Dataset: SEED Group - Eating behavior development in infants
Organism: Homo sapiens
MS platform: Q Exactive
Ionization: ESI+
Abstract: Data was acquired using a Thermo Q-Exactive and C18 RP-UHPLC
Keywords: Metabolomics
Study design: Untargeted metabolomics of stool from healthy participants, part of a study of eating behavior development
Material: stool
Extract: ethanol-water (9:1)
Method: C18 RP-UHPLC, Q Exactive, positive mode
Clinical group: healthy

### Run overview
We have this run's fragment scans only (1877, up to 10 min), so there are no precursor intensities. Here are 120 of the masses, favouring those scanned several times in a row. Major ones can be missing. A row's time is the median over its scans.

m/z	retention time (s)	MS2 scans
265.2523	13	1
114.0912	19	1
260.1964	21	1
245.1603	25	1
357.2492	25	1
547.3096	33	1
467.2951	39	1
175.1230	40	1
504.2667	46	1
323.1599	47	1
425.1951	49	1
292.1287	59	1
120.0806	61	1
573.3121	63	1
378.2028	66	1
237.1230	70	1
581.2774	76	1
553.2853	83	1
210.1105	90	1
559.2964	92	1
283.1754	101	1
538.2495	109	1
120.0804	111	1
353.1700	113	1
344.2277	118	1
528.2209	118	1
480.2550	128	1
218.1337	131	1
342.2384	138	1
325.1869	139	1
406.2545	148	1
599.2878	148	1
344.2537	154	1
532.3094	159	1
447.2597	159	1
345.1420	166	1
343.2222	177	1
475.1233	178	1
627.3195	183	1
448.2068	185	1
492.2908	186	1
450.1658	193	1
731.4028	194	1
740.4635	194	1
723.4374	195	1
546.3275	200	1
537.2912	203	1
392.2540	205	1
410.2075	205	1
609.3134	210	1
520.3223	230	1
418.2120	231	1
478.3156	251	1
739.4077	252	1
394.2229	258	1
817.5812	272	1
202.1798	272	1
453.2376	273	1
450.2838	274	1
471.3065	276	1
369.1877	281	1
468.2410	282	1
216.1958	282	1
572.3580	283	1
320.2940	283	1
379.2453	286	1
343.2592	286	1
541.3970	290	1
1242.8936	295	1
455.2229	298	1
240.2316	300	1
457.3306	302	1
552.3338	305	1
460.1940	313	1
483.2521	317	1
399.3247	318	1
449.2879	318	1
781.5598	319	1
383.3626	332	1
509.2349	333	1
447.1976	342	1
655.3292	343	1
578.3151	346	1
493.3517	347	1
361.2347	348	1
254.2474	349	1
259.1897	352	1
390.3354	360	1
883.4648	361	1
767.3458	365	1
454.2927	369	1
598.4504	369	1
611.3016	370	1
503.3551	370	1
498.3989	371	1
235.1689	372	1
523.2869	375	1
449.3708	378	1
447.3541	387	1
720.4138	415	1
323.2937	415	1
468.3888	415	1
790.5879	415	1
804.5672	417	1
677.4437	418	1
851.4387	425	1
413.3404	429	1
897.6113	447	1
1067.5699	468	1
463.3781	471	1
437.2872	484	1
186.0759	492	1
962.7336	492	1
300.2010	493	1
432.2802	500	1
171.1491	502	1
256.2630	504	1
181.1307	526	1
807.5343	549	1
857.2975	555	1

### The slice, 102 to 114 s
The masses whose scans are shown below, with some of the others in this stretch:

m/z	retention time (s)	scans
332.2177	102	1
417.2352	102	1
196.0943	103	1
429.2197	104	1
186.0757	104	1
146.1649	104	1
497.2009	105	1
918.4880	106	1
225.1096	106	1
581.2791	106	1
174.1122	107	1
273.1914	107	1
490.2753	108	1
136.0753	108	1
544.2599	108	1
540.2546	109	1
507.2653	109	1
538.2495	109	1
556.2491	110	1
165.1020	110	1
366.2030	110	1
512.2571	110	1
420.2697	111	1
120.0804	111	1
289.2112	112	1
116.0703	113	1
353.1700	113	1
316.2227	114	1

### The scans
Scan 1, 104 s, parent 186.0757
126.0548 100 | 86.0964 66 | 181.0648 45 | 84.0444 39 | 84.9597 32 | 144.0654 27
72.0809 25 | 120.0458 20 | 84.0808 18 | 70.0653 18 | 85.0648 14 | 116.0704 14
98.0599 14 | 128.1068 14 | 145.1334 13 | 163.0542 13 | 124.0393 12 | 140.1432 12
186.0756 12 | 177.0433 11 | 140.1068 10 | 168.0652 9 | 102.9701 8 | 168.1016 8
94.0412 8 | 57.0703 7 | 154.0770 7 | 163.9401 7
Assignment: The ion is C8H12NO4+. (p = 1.00).
Candidates for C8H13NO5 [M+H-H2O]+, with the chance of each:
CC(=O)NC1C2OCC(O2)C(O)C1O, p=0.16
not listed, p=0.84

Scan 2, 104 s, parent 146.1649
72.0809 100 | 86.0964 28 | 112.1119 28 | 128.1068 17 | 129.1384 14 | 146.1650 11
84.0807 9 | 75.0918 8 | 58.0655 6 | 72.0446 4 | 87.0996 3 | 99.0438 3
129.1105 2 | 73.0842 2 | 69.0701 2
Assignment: Likely spermidine, NCCCCNCCCN (C7H19N3, [M+H]+). (p = 0.81). Likely class: Organonitrogen compounds.
Candidates for C7H19N3 [M+H]+, with the chance of each:
spermidine, NCCCCNCCCN, p=0.81
not listed, p=0.19

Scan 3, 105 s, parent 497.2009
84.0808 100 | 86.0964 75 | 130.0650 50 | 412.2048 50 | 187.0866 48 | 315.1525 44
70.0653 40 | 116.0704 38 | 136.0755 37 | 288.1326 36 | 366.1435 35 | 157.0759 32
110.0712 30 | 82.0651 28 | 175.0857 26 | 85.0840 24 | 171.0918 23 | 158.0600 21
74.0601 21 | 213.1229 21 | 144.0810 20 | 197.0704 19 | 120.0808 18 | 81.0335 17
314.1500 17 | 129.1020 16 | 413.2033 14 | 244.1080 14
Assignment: By mass alone: 130.0650 C9H8N+, 116.0704 C5H10NO2+, 86.0964 C5H12N+, 84.0808 C5H10N+, 70.0653 C4H8N+. Possible markers: 130.0650 (indole methylene), 86.0964 (leucine or isoleucine immonium), 84.0808 (lysine or pipecolate immonium).

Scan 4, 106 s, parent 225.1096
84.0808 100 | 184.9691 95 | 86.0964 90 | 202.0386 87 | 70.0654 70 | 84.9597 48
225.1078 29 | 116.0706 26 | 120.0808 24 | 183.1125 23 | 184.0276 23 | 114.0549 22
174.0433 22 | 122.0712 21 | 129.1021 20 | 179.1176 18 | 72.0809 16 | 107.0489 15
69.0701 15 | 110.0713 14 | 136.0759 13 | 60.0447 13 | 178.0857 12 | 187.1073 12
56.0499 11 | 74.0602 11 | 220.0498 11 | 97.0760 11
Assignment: By mass alone: 120.0808 C8H10N+, 116.0706 C5H10NO2+, 86.0964 C5H12N+, 84.0808 C5H10N+, 70.0654 C4H8N+. Possible markers: 120.0808 (phenylalanine immonium), 86.0964 (leucine or isoleucine immonium), 84.0808 (lysine or pipecolate immonium).

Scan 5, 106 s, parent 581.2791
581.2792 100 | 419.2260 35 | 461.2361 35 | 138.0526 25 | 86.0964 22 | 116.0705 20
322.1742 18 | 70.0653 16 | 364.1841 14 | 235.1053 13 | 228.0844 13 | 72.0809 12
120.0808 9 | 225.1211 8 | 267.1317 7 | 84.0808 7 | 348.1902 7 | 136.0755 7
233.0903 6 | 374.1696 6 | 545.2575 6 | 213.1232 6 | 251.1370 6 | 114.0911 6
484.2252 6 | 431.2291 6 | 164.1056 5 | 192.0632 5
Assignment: Likely formula C25H42N4O10 ([M+Na]+, ion C25H42N4NaO10+). (p = 0.77)

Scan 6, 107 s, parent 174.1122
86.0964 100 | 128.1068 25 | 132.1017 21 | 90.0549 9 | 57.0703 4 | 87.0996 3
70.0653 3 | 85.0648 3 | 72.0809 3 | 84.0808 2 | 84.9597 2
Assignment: C8H15NO3, seen as [M+H]+. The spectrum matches N-acetyl-l-leucine, N(C(C)=O)C(CC(C)C)C(=O)O (MSI level 2). The isomer N-Acetyl-D-allo-isoleucine (CCC(C)C(N=C(C)O)C(=O)O) fits about as well. Belongs to Organic acids and derivatives > Carboxylic acids and derivatives.

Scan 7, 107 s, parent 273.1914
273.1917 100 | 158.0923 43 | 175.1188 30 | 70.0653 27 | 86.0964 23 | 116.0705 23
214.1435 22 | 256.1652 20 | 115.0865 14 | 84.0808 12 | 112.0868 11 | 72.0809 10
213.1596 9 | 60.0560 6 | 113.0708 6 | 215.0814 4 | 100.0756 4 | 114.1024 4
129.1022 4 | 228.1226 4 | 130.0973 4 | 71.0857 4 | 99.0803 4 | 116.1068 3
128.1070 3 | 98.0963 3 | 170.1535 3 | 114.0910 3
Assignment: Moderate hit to Arg-C6:0, CCCCCC(=O)NC(CCCNC(=N)N)C(=O)O; C12H24N4O3 as [M+H]+. The formula is firmer than the structure.

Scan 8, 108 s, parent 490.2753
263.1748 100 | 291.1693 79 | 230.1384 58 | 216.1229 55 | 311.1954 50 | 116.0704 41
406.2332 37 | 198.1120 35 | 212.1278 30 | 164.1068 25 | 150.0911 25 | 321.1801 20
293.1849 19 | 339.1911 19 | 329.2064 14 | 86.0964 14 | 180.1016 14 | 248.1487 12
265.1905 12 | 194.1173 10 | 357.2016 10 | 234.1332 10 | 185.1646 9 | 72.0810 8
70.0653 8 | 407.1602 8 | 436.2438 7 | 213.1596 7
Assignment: Likely formula C22H39N3O9 ([M+H]+, ion C22H40N3O9+). (p = 0.92) Likely class: Carboxylic acids and derivatives.

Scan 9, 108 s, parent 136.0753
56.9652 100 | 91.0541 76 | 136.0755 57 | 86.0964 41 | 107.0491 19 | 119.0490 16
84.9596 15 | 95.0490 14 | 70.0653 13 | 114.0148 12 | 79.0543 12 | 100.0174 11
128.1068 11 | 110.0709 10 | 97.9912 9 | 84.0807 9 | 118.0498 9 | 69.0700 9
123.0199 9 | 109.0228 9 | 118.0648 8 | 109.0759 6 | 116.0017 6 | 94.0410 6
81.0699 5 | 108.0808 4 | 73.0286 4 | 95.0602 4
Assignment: The ion is C8H10NO+.

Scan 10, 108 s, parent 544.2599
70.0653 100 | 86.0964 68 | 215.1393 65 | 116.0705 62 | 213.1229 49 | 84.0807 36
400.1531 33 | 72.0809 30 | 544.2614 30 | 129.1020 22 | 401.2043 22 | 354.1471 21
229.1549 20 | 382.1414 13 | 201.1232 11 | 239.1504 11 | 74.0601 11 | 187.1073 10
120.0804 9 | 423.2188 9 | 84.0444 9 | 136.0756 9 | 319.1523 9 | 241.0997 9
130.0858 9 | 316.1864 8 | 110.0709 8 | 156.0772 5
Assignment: By mass alone: 116.0705 C5H10NO2+, 86.0964 C5H12N+, 84.0807 C5H10N+, 72.0809 C4H10N+, 70.0653 C4H8N+. Possible markers: 86.0964 (leucine or isoleucine immonium), 84.0807 (lysine or pipecolate immonium), 70.0653 (proline immonium).

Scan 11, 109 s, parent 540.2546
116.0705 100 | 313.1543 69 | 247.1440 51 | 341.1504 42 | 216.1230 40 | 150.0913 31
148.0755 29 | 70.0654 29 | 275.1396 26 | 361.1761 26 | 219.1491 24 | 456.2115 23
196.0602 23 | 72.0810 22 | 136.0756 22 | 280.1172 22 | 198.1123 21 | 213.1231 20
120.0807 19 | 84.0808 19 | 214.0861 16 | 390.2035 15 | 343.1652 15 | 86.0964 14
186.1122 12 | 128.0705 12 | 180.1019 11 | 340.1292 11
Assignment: Likely formula C25H37N3O10 ([M+H]+, ion C25H38N3O10+). A better scan would help confirm this. (p = 0.77).
Candidates for C25H37N3O10 [M+H]+, with the chance of each:
CC(C)C(NCC(=O)C(O)C(O)C(O)CO)C(=O)NC(Cc1ccc(O)cc1)C(=O)N1CCCC1C(=O)O (in silico), p=0.08
CC(C)C(NC(=O)C(Cc1ccc(O)cc1)NCC(=O)C(O)C(O)C(O)CO)C(=O)N1CCCC1C(=O)O (in silico), p=0.04
not listed, p=0.88

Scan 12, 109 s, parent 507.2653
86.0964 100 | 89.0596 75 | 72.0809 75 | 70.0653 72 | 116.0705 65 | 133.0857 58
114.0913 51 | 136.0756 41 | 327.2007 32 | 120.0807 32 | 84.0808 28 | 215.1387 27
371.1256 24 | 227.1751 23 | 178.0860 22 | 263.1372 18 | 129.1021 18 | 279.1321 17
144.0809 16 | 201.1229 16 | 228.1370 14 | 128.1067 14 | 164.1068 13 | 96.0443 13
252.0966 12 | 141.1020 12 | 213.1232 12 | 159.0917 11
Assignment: Formula candidates: C21H39N4O10+, score 0.10. By mass alone: 116.0705 C5H10NO2+, 89.0596 C4H9O2+, 86.0964 C5H12N+, 72.0809 C4H10N+, 70.0653 C4H8N+. Possible markers: 89.0596 (polyethylene glycol unit), 86.0964 (leucine or isoleucine immonium), 70.0653 (proline immonium).

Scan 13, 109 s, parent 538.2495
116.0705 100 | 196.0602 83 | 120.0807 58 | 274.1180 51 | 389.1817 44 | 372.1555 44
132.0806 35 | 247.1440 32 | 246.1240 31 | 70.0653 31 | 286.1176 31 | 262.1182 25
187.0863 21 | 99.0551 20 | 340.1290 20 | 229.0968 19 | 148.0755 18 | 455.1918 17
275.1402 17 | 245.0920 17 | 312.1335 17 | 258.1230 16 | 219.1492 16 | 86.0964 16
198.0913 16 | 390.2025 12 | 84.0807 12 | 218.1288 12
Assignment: By mass alone: 132.0806 C9H10N+, 120.0807 C8H10N+, 116.0705 C5H10NO2+, 99.0551 C4H7N2O+, 70.0653 C4H8N+. Possible markers: 120.0807 (phenylalanine immonium), 70.0653 (proline immonium).

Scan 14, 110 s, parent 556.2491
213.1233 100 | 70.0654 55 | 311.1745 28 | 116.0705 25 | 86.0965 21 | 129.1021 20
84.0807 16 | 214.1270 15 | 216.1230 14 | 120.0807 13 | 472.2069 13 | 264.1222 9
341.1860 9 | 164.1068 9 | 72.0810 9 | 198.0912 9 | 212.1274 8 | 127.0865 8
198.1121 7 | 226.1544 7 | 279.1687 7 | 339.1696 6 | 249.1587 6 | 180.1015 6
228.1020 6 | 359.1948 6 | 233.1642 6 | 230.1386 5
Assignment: Formula candidates: C25H38N3O11+, score 0.10. By mass alone: 129.1021 C6H13N2O+, 116.0705 C5H10NO2+, 86.0965 C5H12N+, 84.0807 C5H10N+, 70.0654 C4H8N+. Possible markers: 86.0965 (leucine or isoleucine immonium), 84.0807 (lysine or pipecolate immonium), 70.0654 (proline immonium).

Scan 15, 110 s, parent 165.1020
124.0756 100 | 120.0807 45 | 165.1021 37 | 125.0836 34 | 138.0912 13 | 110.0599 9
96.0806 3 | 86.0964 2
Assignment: The ion is C9H13N2O+. (p = 0.99)

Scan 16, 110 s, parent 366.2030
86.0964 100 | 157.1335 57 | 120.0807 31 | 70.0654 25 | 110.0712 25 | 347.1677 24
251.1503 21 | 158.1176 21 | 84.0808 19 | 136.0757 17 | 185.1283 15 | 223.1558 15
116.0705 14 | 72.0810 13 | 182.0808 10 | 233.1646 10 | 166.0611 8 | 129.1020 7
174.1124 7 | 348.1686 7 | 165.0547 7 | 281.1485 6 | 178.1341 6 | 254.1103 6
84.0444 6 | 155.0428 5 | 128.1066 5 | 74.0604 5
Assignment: Likely formula C18H27N3O5 ([M+H]+, ion C18H28N3O5+). (p = 0.94). Likely class: Polypeptides.
Candidates for C18H27N3O5 [M+H]+, with the chance of each:
Ile-Ala-Tyr, CCC(C)C(N)C(=O)NC(C)C(=O)NC(Cc1ccc(O)cc1)C(=O)O, p=0.17
Ala-Ile-Tyr, CCC(C)C(NC(=O)C(C)N)C(=O)NC(Cc1ccc(O)cc1)C(=O)O, p=0.10
Leu-Ala-Tyr, CC(C)CC(N)C(=O)NC(C)C(=O)NC(Cc1ccc(O)cc1)C(=O)O, p=0.06
not listed, p=0.67

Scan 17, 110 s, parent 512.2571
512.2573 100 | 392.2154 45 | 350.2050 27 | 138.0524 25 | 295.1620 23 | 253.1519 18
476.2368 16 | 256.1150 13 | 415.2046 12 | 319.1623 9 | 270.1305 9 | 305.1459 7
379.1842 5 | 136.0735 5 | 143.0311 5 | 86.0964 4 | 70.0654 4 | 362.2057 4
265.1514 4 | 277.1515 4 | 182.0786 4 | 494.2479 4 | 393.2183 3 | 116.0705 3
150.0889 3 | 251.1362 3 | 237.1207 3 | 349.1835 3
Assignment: Elutes with scan 8, and the two masses fit one molecule, C22H39N3O9, as [M+H]+ there and [M+Na]+ here. That would make the ion C22H39N3NaO9+.

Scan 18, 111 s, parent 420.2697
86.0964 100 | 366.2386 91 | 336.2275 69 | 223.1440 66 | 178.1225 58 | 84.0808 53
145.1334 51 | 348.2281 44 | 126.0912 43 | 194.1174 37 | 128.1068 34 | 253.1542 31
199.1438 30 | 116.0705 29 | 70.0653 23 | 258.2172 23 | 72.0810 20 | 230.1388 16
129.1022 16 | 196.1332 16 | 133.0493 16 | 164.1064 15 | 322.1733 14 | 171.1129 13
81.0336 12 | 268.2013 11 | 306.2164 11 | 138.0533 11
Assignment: Formula candidates: C19H38N3O7+, score 0.15. Mass differences fit 3 H2O to 366.2386, C6H10O5 to 258.2172. By mass alone: 145.1334 C7H17N2O+, 128.1068 C7H14NO+, 126.0912 C7H12NO+, 86.0964 C5H12N+, 84.0808 C5H10N+. Possible markers: 86.0964 (leucine or isoleucine immonium), 84.0808 (lysine or pipecolate immonium).

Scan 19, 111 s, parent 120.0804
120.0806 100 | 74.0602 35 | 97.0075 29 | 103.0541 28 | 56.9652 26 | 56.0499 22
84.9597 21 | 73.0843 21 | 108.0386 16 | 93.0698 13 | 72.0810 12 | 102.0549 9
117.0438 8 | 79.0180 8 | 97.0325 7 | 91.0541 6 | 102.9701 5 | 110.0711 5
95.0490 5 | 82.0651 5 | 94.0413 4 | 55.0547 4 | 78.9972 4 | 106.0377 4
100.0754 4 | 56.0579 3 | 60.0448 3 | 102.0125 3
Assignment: Ion formula probably C8H10N+.

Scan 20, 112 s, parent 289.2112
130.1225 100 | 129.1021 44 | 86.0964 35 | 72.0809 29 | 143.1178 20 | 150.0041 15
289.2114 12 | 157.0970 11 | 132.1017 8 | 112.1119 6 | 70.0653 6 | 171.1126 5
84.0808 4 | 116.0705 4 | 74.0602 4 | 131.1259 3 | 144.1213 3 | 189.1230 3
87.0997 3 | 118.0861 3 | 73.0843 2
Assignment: Ion formula probably C14H29N2O4+. (p = 0.51) Likely class: Carboxylic acids and derivatives.

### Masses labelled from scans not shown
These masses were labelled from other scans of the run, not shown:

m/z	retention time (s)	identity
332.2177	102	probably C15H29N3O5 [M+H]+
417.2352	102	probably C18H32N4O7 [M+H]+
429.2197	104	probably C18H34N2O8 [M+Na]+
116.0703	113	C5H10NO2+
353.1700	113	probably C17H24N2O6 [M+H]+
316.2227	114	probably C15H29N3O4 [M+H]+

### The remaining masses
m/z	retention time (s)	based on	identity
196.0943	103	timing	probably [M+Na]+ of the molecule that gives 174.1122 (putatively N-acetyl-l-leucine or an isomer)
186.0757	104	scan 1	C8H12NO4+
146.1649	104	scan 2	likely spermidine, C7H19N3 [M+H]+
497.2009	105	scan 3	unassigned
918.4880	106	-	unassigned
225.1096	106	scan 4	unassigned
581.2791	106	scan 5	probably C25H42N4O10 [M+Na]+
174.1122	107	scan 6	putatively N-acetyl-l-leucine or an isomer, C8H15NO3 [M+H]+
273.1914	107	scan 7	tentatively Arg-C6:0 or an isomer, C12H24N4O3 [M+H]+
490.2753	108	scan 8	probably C22H39N3O9 [M+H]+
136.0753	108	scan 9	probably C8H10NO+
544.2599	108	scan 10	unassigned
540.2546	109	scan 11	probably C25H37N3O10 [M+H]+
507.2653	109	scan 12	unassigned
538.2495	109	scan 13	unassigned
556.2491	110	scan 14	unassigned
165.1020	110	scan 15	C9H13N2O+
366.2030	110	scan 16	probably C18H27N3O5 [M+H]+
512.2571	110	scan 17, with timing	probably [M+Na]+ of the molecule that gives 490.2753 (C22H39N3O9)
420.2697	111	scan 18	unassigned
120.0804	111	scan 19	tentatively C8H10N+
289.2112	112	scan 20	tentatively C14H29N2O4+

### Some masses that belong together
- At 107 s, 2 masses probably come from one molecule, putatively N-acetyl-l-leucine or an isomer (C8H15NO3): 174.1122 [M+H]+ and 196.0943 [M+Na]+.
- At 108 s, 2 masses probably come from one molecule, C22H39N3O9: 490.2753 [M+H]+ and 512.2571 [M+Na]+.